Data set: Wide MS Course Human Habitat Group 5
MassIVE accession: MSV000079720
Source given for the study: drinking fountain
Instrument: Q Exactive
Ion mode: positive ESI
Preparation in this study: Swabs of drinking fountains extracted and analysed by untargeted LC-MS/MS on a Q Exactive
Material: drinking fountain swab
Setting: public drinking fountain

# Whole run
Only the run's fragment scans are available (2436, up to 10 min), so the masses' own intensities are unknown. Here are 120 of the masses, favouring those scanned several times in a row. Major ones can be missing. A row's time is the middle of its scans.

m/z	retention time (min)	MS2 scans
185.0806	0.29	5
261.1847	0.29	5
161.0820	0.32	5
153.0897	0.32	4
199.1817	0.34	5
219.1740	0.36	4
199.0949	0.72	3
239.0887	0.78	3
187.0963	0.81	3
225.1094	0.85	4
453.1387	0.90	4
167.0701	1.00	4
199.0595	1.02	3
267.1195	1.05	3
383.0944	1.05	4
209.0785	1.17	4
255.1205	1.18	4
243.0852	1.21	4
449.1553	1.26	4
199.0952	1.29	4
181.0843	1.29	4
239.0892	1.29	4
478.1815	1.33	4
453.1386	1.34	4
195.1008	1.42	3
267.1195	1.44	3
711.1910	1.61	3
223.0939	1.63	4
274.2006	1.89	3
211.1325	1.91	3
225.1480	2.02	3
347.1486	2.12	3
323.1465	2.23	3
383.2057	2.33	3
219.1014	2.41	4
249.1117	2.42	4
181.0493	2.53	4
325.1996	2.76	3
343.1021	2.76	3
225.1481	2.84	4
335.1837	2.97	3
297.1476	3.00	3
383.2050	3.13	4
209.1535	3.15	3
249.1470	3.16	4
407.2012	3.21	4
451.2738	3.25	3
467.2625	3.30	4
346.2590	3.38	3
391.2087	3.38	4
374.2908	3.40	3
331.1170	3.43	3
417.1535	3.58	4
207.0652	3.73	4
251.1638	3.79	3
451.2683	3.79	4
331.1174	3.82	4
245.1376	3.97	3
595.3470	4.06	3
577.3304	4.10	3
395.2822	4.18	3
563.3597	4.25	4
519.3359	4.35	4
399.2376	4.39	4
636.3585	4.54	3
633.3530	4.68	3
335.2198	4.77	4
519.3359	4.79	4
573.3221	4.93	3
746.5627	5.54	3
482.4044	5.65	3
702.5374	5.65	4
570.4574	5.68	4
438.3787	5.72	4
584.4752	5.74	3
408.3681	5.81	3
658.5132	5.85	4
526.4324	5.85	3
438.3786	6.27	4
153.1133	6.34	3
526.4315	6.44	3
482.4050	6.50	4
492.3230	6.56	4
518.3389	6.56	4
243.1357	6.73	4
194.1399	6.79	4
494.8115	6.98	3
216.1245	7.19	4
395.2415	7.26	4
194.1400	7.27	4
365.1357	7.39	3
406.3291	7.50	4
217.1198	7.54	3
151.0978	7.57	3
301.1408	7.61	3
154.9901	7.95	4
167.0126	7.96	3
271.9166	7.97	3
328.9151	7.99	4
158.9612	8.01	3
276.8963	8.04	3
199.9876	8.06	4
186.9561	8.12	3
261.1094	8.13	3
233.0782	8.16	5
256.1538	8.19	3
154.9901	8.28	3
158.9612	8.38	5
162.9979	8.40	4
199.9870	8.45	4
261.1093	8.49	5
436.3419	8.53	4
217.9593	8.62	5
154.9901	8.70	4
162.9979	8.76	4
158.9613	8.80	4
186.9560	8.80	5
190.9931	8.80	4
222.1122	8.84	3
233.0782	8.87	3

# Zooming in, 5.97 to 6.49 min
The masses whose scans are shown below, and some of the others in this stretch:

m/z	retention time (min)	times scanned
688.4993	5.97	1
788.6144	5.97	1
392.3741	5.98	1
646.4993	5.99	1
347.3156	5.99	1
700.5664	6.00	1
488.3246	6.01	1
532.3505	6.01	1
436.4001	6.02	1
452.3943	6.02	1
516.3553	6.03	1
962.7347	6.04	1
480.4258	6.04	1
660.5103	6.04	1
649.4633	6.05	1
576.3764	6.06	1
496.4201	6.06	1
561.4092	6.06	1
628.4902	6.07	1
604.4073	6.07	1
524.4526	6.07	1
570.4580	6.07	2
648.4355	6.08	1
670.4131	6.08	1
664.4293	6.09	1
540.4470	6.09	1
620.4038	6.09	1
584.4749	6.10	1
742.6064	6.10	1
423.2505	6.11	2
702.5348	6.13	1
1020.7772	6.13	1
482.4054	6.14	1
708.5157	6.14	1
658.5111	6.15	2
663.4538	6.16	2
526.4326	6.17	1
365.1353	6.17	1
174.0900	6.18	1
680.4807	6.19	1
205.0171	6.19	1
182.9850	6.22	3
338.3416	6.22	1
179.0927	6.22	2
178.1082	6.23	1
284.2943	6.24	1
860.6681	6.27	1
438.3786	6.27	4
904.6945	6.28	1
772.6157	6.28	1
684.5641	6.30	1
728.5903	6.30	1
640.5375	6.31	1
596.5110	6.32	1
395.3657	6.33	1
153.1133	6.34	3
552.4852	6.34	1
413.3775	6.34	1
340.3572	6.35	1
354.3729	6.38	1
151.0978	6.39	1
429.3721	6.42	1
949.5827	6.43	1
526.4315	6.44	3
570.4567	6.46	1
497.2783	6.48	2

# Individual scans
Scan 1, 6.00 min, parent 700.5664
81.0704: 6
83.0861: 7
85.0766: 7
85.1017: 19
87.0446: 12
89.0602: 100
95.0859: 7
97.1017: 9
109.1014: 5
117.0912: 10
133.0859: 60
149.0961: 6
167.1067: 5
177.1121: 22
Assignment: Small ions: 117.0912 C6H13O2+, 109.1014 C8H13+, 97.1017 C7H13+, 95.0859 C7H11+, 89.0602 C4H9O2+, 87.0446 C4H7O2+, 85.1017 C6H13+, 85.0766 C4H9N2+, 83.0861 C6H11+, 81.0704 C6H9+. Commonly read as 89.0602 (polyethylene glycol unit), though other structures fit.

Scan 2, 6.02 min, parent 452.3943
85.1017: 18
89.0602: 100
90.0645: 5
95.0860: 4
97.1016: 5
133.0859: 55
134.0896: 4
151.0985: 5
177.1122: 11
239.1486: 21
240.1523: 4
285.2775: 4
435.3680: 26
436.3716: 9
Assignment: [M+NH4]+ of C24H50O6; a weak lead is CCCCCCCCCCCCCCOCCOCCOCCOCCOCCO or something close to it. Estimated probability 0.55.
Annotated peaks:
85.1017 C6H13+
97.1016 C7H13+
239.1486 C10H23O6+
435.3680 C24H51O6+

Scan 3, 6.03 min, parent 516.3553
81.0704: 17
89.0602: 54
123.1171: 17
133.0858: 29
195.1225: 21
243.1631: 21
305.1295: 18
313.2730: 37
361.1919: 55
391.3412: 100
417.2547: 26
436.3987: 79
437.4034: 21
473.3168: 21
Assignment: Best ion formula, uncertain: C24H54NO8S+. The call may need more than this one scan.

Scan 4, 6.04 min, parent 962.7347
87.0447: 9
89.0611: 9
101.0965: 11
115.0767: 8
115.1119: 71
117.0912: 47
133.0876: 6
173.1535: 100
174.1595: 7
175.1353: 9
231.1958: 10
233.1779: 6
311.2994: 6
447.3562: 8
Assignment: Best ion formula, uncertain: C49H104NO16+. Estimated probability 0.50.
Annotated peaks:
87.0447 C4H7O2+
101.0965 C6H13O+
115.1119 C7H15O+
117.0912 C6H13O2+
173.1535 C10H21O2+
231.1958 C13H27O3+
Ranked candidates for C49H100O16 [M+NH4]+:
CCCCOCC(C)OCC(C)OCC(C)OCC(C)OCC(C)OCC(C)OCC(C)OCC(C)OCC(C)OCC(C)OCC(C)OCC(C)OCC(C)OCC(C)OCC(C)O (in silico), p=0.13
other, p=0.87

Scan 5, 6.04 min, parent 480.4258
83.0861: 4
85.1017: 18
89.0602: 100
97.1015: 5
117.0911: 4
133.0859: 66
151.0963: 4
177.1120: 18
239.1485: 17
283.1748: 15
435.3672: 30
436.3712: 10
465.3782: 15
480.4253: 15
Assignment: [M+NH4]+ of C26H54O6; a weak lead is 2-[2-[2-[2-(2-hexadecoxyethoxy)ethoxy]ethoxy]ethoxy]ethanol, CCCCCCCCCCCCCCCCOCCOCCOCCOCCOCCO or something close to it. Estimated probability 0.58.
Annotated peaks:
83.0861 C6H11+
85.1017 C6H13+
97.1015 C7H13+
117.0911 C6H13O2+
151.0963 C6H15O4+
239.1485 C10H23O6+
435.3672 C24H51O6+
480.4253 C26H58NO6+ precursor

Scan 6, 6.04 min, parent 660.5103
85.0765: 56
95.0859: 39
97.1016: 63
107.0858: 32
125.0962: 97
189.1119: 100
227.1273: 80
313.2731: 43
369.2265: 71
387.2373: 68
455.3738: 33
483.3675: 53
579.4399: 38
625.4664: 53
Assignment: Small ions: 107.0858 C8H11+, 97.1016 C7H13+, 95.0859 C7H11+, 85.0765 C4H9N2+.

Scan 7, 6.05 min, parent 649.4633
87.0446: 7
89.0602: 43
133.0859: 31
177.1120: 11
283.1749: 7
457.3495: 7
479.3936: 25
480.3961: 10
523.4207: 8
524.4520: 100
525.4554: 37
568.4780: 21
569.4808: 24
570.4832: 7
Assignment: Small ions: 89.0602 C4H9O2+, 87.0446 C4H7O2+. Commonly read as 89.0602 (polyethylene glycol unit), though other structures fit.

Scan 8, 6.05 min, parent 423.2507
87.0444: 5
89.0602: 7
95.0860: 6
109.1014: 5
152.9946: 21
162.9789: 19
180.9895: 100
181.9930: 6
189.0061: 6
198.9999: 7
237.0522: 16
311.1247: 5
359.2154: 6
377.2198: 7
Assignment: Best ion formula, uncertain: C20H40O7P+. Estimated probability 0.62.
Annotated peaks:
87.0444 C4H7O2+
89.0602 C4H9O2+
95.0860 C7H11+
109.1014 C8H13+
152.9946 C3H6O5P+
162.9789 C4H4O5P+
180.9895 C4H6O6P+
198.9999 C4H8O7P+
237.0522 C8H14O6P+
311.1247 C12H24O7P+
Ranked candidates for C20H39O7P [M+H]+:
dibutyl 2-dibutoxyphosphorylbutanedioate, CCCCOC(=O)CC(C(=O)OCCCC)P(=O)(OCCCC)OCCCC, p=0.36
other, p=0.64

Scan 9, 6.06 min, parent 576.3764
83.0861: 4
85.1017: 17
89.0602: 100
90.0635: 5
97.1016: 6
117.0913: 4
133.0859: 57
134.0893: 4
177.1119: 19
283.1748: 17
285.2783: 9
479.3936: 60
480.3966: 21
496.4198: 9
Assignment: [M+NH4]+ of C26H54O10S; a weak lead is CCCCCCCCCCCCCCOCCOCCOCCOCCOCCOCCOS(=O)(=O)O or something close to it. Estimated probability 0.54. Likely class: Organic sulfuric acids and derivatives.
Annotated peaks:
83.0861 C6H11+
85.1017 C6H13+
89.0602 C4H9O2+
97.1016 C7H13+
177.1119 C8H17O4+
283.1748 C12H27O7+
285.2783 C18H37O2+
479.3936 C26H55O7+

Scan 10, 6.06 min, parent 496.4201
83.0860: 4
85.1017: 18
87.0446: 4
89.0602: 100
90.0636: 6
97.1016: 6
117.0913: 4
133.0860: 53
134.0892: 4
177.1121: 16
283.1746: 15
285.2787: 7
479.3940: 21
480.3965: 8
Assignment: [M+NH4]+ of C26H54O7; a weak lead is 3,6,9,12,15,18-Hexaoxadotriacontan-1-ol, CCCCCCCCCCCCCCOCCOCCOCCOCCOCCOCCO or something close to it. Estimated probability 0.59.
Annotated peaks:
83.0860 C6H11+
85.1017 C6H13+
97.1016 C7H13+
283.1746 C12H27O7+
479.3940 C26H55O7+

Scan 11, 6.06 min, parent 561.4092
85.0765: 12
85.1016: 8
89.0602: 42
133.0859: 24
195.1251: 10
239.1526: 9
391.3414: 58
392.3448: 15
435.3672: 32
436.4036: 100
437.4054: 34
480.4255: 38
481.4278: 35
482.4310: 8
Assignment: Small ions: 89.0602 C4H9O2+, 85.1016 C6H13+, 85.0765 C4H9N2+. Commonly read as 89.0602 (polyethylene glycol unit), though other structures fit.

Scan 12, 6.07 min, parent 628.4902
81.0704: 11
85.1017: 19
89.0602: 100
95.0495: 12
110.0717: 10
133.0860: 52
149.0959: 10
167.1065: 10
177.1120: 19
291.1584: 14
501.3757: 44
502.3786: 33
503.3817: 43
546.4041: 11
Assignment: Small ions: 95.0495 C6H7O+, 89.0602 C4H9O2+, 85.1017 C6H13+, 81.0704 C6H9+. Commonly read as 89.0602 (polyethylene glycol unit), though other structures fit.

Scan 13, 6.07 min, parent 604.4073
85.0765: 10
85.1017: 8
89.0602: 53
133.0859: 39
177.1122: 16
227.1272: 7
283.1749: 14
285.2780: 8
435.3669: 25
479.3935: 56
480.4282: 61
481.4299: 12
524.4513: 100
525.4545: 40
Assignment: Best ion formula, uncertain: C28H62NO10S+. The call may need more than this one scan.

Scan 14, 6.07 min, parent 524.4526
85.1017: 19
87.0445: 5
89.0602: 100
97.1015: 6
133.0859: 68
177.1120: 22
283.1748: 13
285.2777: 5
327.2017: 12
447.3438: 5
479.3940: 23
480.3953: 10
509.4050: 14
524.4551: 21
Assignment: Ion C28H62NO7+, likely [M+NH4]+ of C28H58O7; structure open. Estimated probability 0.85.
Annotated peaks:
85.1017 C6H13+
87.0445 C4H7O2+
97.1015 C7H13+
283.1748 C12H27O7+
285.2777 C18H37O2+
479.3940 C26H55O7+
524.4551 C28H62NO7+ precursor
Ranked candidates for C28H58O7 [M+NH4]+:
CCCCCCCCCCCCCCCCOCCOCCOCCOCCOCCOCCO, p=0.50
other, p=0.50

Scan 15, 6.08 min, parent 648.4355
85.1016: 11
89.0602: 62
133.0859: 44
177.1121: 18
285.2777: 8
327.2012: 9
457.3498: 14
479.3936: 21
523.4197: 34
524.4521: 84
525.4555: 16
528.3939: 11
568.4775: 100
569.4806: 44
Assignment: Mass differences fit SO3 to 568.4775. Small ions: 89.0602 C4H9O2+, 85.1016 C6H13+. Commonly read as 89.0602 (polyethylene glycol unit), though other structures fit.

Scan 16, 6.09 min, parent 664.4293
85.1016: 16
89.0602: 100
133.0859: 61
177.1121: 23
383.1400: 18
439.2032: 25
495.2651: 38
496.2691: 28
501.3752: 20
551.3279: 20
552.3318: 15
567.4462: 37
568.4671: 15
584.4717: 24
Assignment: Ion C30H66NO12S+, likely [M+NH4]+ of C30H62O12S; structure open. Estimated probability 0.89.
Annotated peaks:
85.1016 C6H13+
89.0602 C4H9O2+
177.1121 C8H17O4+
551.3279 C27H51O9S+
567.4462 C30H63O9+
Ranked candidates for C30H62O12S [M+NH4]+:
CCCCCCCCCCCCCCOCCOCCOCCOCCOCCOCCOCCOCCOS(=O)(=O)O, p=0.50
other, p=0.50

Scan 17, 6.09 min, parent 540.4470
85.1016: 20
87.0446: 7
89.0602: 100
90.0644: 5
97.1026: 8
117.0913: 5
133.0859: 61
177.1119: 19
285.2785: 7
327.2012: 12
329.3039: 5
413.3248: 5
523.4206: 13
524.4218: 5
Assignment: [M+NH4]+ of C28H58O8; a weak lead is CCCCCCCCCCCCCCOCCOCCOCCOCCOCCOCCOCCO or something close to it. Estimated probability 0.51.
Annotated peaks:
85.1016 C6H13+
87.0446 C4H7O2+
117.0913 C6H13O2+
285.2785 C18H37O2+
327.2012 C14H31O8+
523.4206 C28H59O8+

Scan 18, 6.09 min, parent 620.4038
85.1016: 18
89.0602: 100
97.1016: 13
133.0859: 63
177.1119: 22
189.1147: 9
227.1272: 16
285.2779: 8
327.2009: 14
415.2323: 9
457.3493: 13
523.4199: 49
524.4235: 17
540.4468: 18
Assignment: [M+NH4]+ of C28H58O11S; a weak lead is CCCCCCCCCCCCCCOCCOCCOCCOCCOCCOCCOCCOS(=O)(=O)O or something close to it. Estimated probability 0.70.
Annotated peaks:
85.1016 C6H13+
89.0602 C4H9O2+
97.1016 C7H13+
177.1119 C8H17O4+
227.1272 C12H19O4+
285.2779 C18H37O2+
327.2009 C14H31O8+
523.4199 C28H59O8+

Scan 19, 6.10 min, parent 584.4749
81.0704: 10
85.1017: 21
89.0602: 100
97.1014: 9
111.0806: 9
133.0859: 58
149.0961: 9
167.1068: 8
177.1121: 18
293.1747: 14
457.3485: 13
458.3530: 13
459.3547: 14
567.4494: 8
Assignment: Ion C30H66NO9+, likely [M+NH4]+ of C30H62O9; structure open. This scan alone may not settle the call. Estimated probability 0.88.
Annotated peaks:
81.0704 C6H9+
85.1017 C6H13+
89.0602 C4H9O2+
97.1014 C7H13+
111.0806 C7H11O+
167.1068 C10H15O2+
177.1121 C8H17O4+
293.1747 C17H25O4+
567.4494 C30H63O9+
Ranked candidates for C30H62O9 [M+NH4]+:
CCCCCCCCCCCCCCOCCOCCOCCOCCOCCOCCOCCOCCO, p=0.37
other, p=0.63

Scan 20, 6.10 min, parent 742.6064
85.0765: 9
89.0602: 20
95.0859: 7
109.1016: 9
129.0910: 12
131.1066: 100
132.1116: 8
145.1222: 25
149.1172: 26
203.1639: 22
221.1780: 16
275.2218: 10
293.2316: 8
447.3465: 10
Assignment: Best ion formula, uncertain: C39H84NO11+. This scan alone may not settle the call. Estimated probability 0.71.
Annotated peaks:
95.0859 C7H11+
109.1016 C8H13+
129.0910 C7H13O2+
131.1066 C7H15O2+
145.1222 C8H17O2+
149.1172 C7H17O3+
203.1639 C11H23O3+
221.1780 C14H23NO+•
275.2218 C15H31O4+
293.2316 C15H33O5+

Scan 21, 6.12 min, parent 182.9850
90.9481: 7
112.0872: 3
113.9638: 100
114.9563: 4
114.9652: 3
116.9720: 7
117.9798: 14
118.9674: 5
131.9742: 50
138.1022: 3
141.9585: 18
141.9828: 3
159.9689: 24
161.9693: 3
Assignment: Reads as inorganic or metal-containing ion. Estimated probability 0.80.

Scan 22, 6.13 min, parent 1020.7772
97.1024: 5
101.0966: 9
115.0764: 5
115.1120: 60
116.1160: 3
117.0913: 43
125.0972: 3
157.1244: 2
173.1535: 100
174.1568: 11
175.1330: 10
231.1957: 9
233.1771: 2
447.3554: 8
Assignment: Best ion formula, uncertain: C52H110NO17+. Estimated probability 0.64.
Annotated peaks:
101.0966 C6H13O+
115.0764 C6H11O2+
115.1120 C7H15O+
117.0913 C6H13O2+
173.1535 C10H21O2+
175.1330 C9H19O3+
231.1957 C13H27O3+
Ranked candidates for C52H106O17 [M+NH4]+:
CCCCOCC(C)OCC(C)OCC(C)OCC(C)OCC(C)OCC(C)OCC(C)OCC(C)OCC(C)OCC(C)OCC(C)OCC(C)OCC(C)OCC(C)OCC(C)OCC(C)O, p=0.48
other, p=0.52

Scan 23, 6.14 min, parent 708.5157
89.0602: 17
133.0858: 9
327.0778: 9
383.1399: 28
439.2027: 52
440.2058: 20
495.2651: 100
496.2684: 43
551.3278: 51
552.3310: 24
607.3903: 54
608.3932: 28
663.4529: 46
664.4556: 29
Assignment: Small ions: 89.0602 C4H9O2+. Commonly read as 89.0602 (polyethylene glycol unit), though other structures fit.

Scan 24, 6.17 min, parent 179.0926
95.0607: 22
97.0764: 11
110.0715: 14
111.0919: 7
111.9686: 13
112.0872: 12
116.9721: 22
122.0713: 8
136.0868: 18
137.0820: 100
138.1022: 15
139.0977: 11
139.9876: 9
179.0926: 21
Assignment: Ion C8H11N4O+, likely [M+H]+ of C8H10N4O; structure open. Estimated probability 0.83.
Annotated peaks:
95.0607 C5H7N2+
97.0764 C5H9N2+
110.0715 C5H8N3+
111.0919 C6H11N2+
112.0872 C5H10N3+
122.0713 C6H8N3+
136.0868 C7H10N3+
137.0820 C6H9N4+
179.0926 C8H11N4O+ precursor

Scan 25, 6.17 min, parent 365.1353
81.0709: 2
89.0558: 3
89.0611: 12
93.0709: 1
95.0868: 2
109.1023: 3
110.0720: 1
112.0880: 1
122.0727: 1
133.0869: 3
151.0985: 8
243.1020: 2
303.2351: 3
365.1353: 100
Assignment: Ion formula C20H22NaO5+; adduct and structure open. Another ion of the same compound would help confirm this.

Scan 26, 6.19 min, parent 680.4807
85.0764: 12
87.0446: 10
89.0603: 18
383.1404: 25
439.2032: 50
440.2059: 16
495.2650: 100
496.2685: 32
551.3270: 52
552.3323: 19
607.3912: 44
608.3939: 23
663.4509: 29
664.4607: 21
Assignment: Likely Tris(2,4-di-tert-butylphenyl)phosphate, CC(C)(C)c1ccc(OP(=O)(Oc2ccc(C(C)(C)C)cc2C(C)(C)C)Oc2ccc(C(C)(C)C)cc2C(C)(C)C)c(C(C)(C)C)c1 (C42H63O4P, [M+NH4]+). Estimated probability 0.83.
Annotated peaks:
383.1404 C22H24O4P+
439.2032 C26H32O4P+
495.2650 C30H40O4P+
551.3270 C34H48O4P+
607.3912 C38H56O4P+
663.4509 C42H64O4P+
664.4607 C42H65O4P+•
Ranked candidates for C42H63O4P [M+NH4]+:
Tris(2,4-di-tert-butylphenyl)phosphate, CC(C)(C)c1ccc(OP(=O)(Oc2ccc(C(C)(C)C)cc2C(C)(C)C)Oc2ccc(C(C)(C)C)cc2C(C)(C)C)c(C(C)(C)C)c1, p=0.83
other, p=0.17

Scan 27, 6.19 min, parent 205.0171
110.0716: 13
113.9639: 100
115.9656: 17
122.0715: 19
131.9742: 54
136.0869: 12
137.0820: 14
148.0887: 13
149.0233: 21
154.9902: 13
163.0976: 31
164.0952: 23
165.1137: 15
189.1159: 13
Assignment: Probably not a sample metabolite as such: iron adduct ion, FeC7H9N4+. Estimated probability 0.77.

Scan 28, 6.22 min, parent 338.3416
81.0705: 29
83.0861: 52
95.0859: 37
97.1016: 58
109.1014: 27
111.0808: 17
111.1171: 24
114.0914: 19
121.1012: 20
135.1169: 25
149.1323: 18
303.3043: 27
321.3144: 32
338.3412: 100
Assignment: Ion C22H44NO+, likely [M+H]+ of C22H43NO; structure open. Estimated probability 0.98. Likely class: Fatty Acyls.
Annotated peaks:
81.0705 C6H9+
83.0861 C6H11+
95.0859 C7H11+
97.1016 C7H13+
109.1014 C8H13+
111.0808 C7H11O+
111.1171 C8H15+
114.0914 C6H12NO+
135.1169 C10H15+
149.1323 C11H17+
303.3043 C22H39+
321.3144 C22H41O+
338.3412 C22H44NO+ precursor

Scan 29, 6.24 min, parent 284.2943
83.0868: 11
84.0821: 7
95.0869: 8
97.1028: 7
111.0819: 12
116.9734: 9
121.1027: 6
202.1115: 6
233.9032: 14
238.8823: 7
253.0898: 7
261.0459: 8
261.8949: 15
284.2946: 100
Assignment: Ion formula C18H38NO+; adduct and structure open.

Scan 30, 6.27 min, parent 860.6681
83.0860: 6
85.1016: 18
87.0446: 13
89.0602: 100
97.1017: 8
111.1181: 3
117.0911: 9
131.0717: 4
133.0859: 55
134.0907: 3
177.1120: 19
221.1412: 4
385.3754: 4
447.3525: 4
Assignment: [M+NH4]+ of C44H90O14; a weak lead is CCCCCCCCCCCCCCCCCCOCCOCCOCCOCCOCCOCCOCCOCCOCCOCCOCCOCCOCCO or something close to it. Estimated probability 0.59.
Annotated peaks:
83.0860 C6H11+
85.1016 C6H13+
87.0446 C4H7O2+
89.0602 C4H9O2+
97.1017 C7H13+
117.0911 C6H13O2+
177.1120 C8H17O4+

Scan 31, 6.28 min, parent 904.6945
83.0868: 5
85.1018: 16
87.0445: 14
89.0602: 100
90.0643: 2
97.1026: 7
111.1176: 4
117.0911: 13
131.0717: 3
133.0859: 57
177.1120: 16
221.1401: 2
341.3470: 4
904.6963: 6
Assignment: Ion C46H98NO15+, likely [M+NH4]+ of C46H94O15; structure open. Estimated probability 0.88. Likely class: Organooxygen compounds.
Annotated peaks:
85.1018 C6H13+
87.0445 C4H7O2+
89.0602 C4H9O2+
117.0911 C6H13O2+
177.1120 C8H17O4+
904.6963 C46H98NO15+ precursor
Ranked candidates for C46H94O15 [M+NH4]+:
CCCCCCCCCCCCCCCCCCOCCOCCOCCOCCOCCOCCOCCOCCOCCOCCOCCOCCOCCOCCO, p=0.48
other, p=0.52

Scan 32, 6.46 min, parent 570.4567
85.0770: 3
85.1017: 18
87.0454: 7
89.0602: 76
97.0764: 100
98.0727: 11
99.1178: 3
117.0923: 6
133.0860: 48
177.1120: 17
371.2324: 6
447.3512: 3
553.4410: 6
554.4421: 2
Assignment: Ion C29H64NO9+, likely [M+NH4]+ of C29H60O9; structure open. This scan alone may not settle the call. Estimated probability 0.91.
Annotated peaks:
85.1017 C6H13+
89.0602 C4H9O2+
177.1120 C8H17O4+

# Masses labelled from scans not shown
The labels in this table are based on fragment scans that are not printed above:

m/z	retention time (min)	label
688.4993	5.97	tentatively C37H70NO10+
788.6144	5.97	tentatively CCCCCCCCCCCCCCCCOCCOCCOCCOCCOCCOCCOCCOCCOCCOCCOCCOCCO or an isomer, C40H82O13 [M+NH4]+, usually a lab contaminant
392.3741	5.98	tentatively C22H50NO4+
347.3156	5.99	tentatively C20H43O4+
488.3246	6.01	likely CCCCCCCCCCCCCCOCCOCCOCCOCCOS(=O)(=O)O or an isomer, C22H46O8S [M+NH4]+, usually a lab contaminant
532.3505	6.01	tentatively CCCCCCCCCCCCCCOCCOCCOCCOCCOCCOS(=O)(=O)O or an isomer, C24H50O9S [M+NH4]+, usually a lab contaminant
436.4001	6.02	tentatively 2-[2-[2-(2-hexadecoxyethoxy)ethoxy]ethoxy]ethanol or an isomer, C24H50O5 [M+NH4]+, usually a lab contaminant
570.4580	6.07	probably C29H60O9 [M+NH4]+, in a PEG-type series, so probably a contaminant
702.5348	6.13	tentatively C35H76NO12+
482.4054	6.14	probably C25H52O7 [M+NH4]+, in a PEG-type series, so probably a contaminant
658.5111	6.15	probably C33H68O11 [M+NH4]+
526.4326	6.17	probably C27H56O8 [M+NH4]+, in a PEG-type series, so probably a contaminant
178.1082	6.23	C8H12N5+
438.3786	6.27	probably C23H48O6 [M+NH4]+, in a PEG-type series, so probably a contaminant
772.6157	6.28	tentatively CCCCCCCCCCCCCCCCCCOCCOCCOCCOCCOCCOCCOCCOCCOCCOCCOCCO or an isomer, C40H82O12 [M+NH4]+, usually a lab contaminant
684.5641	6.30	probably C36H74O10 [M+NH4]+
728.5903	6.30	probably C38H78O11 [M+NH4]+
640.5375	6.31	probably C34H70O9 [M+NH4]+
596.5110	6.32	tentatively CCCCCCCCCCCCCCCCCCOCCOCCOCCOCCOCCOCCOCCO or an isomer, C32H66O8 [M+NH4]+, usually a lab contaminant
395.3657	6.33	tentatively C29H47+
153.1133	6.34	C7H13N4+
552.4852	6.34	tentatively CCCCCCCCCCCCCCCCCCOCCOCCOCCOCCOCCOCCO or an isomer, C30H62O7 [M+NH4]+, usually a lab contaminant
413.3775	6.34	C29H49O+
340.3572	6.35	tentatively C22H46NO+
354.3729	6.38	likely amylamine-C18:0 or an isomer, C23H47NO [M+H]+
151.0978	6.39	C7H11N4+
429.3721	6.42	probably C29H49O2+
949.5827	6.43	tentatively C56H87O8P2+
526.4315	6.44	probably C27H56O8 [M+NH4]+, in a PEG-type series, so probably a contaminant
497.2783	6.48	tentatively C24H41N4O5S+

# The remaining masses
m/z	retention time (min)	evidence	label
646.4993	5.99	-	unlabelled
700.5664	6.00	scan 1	unlabelled
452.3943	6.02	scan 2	tentatively CCCCCCCCCCCCCCOCCOCCOCCOCCOCCO or an isomer, C24H50O6 [M+NH4]+, usually a lab contaminant
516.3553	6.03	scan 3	tentatively C24H54NO8S+
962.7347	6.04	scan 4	tentatively C49H104NO16+
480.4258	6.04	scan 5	tentatively 2-[2-[2-[2-(2-hexadecoxyethoxy)ethoxy]ethoxy]ethoxy]ethanol or an isomer, C26H54O6 [M+NH4]+, usually a lab contaminant
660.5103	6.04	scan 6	unlabelled
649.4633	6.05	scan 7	unlabelled
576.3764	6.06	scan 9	tentatively CCCCCCCCCCCCCCOCCOCCOCCOCCOCCOCCOS(=O)(=O)O or an isomer, C26H54O10S [M+NH4]+, usually a lab contaminant
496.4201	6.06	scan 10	tentatively 3,6,9,12,15,18-Hexaoxadotriacontan-1-ol or an isomer, C26H54O7 [M+NH4]+, usually a lab contaminant
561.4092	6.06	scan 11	unlabelled
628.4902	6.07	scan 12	unlabelled
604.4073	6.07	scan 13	tentatively C28H62NO10S+
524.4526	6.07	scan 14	probably C28H58O7 [M+NH4]+
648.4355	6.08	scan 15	unlabelled
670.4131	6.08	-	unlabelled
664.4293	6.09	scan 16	probably C30H62O12S [M+NH4]+, in a PEG-type series, so probably a contaminant
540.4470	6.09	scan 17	tentatively CCCCCCCCCCCCCCOCCOCCOCCOCCOCCOCCOCCO or an isomer, C28H58O8 [M+NH4]+, usually a lab contaminant
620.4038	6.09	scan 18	tentatively CCCCCCCCCCCCCCOCCOCCOCCOCCOCCOCCOCCOS(=O)(=O)O or an isomer, C28H58O11S [M+NH4]+, usually a lab contaminant
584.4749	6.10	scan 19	probably C30H62O9 [M+NH4]+, in a PEG-type series, so probably a contaminant
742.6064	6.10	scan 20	tentatively C39H84NO11+
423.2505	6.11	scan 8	tentatively C20H40O7P+
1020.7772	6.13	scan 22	tentatively C52H110NO17+
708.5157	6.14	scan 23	unlabelled
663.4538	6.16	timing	probably [M+H]+ of the molecule that gives 680.4807 (likely Tris(2,4-di-tert-butylphenyl)phosphate), usually a lab contaminant
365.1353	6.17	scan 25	probably C20H22NaO5+
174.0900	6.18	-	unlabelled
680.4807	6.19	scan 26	likely Tris(2,4-di-tert-butylphenyl)phosphate, C42H63O4P [M+NH4]+, usually a lab contaminant
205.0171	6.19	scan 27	probably an iron adduct ion
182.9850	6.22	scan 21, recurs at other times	probably an inorganic or metal-containing ion (perhaps background, or a peak's tail)
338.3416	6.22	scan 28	probably C22H43NO [M+H]+
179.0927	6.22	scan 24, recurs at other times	probably C8H10N4O [M+H]+ (perhaps background, or a peak's tail)
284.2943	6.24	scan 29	probably C18H38NO+
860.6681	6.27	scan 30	tentatively CCCCCCCCCCCCCCCCCCOCCOCCOCCOCCOCCOCCOCCOCCOCCOCCOCCOCCOCCO or an isomer, C44H90O14 [M+NH4]+, usually a lab contaminant
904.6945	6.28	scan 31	probably C46H94O15 [M+NH4]+
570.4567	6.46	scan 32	probably C29H60O9 [M+NH4]+, in a PEG-type series, so probably a contaminant

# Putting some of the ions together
- At 6.19 min, 2 masses probably come from one molecule, likely Tris(2,4-di-tert-butylphenyl)phosphate (C42H63O4P), usually a lab contaminant: 680.4807 [M+NH4]+ and 663.4538 [M+H]+.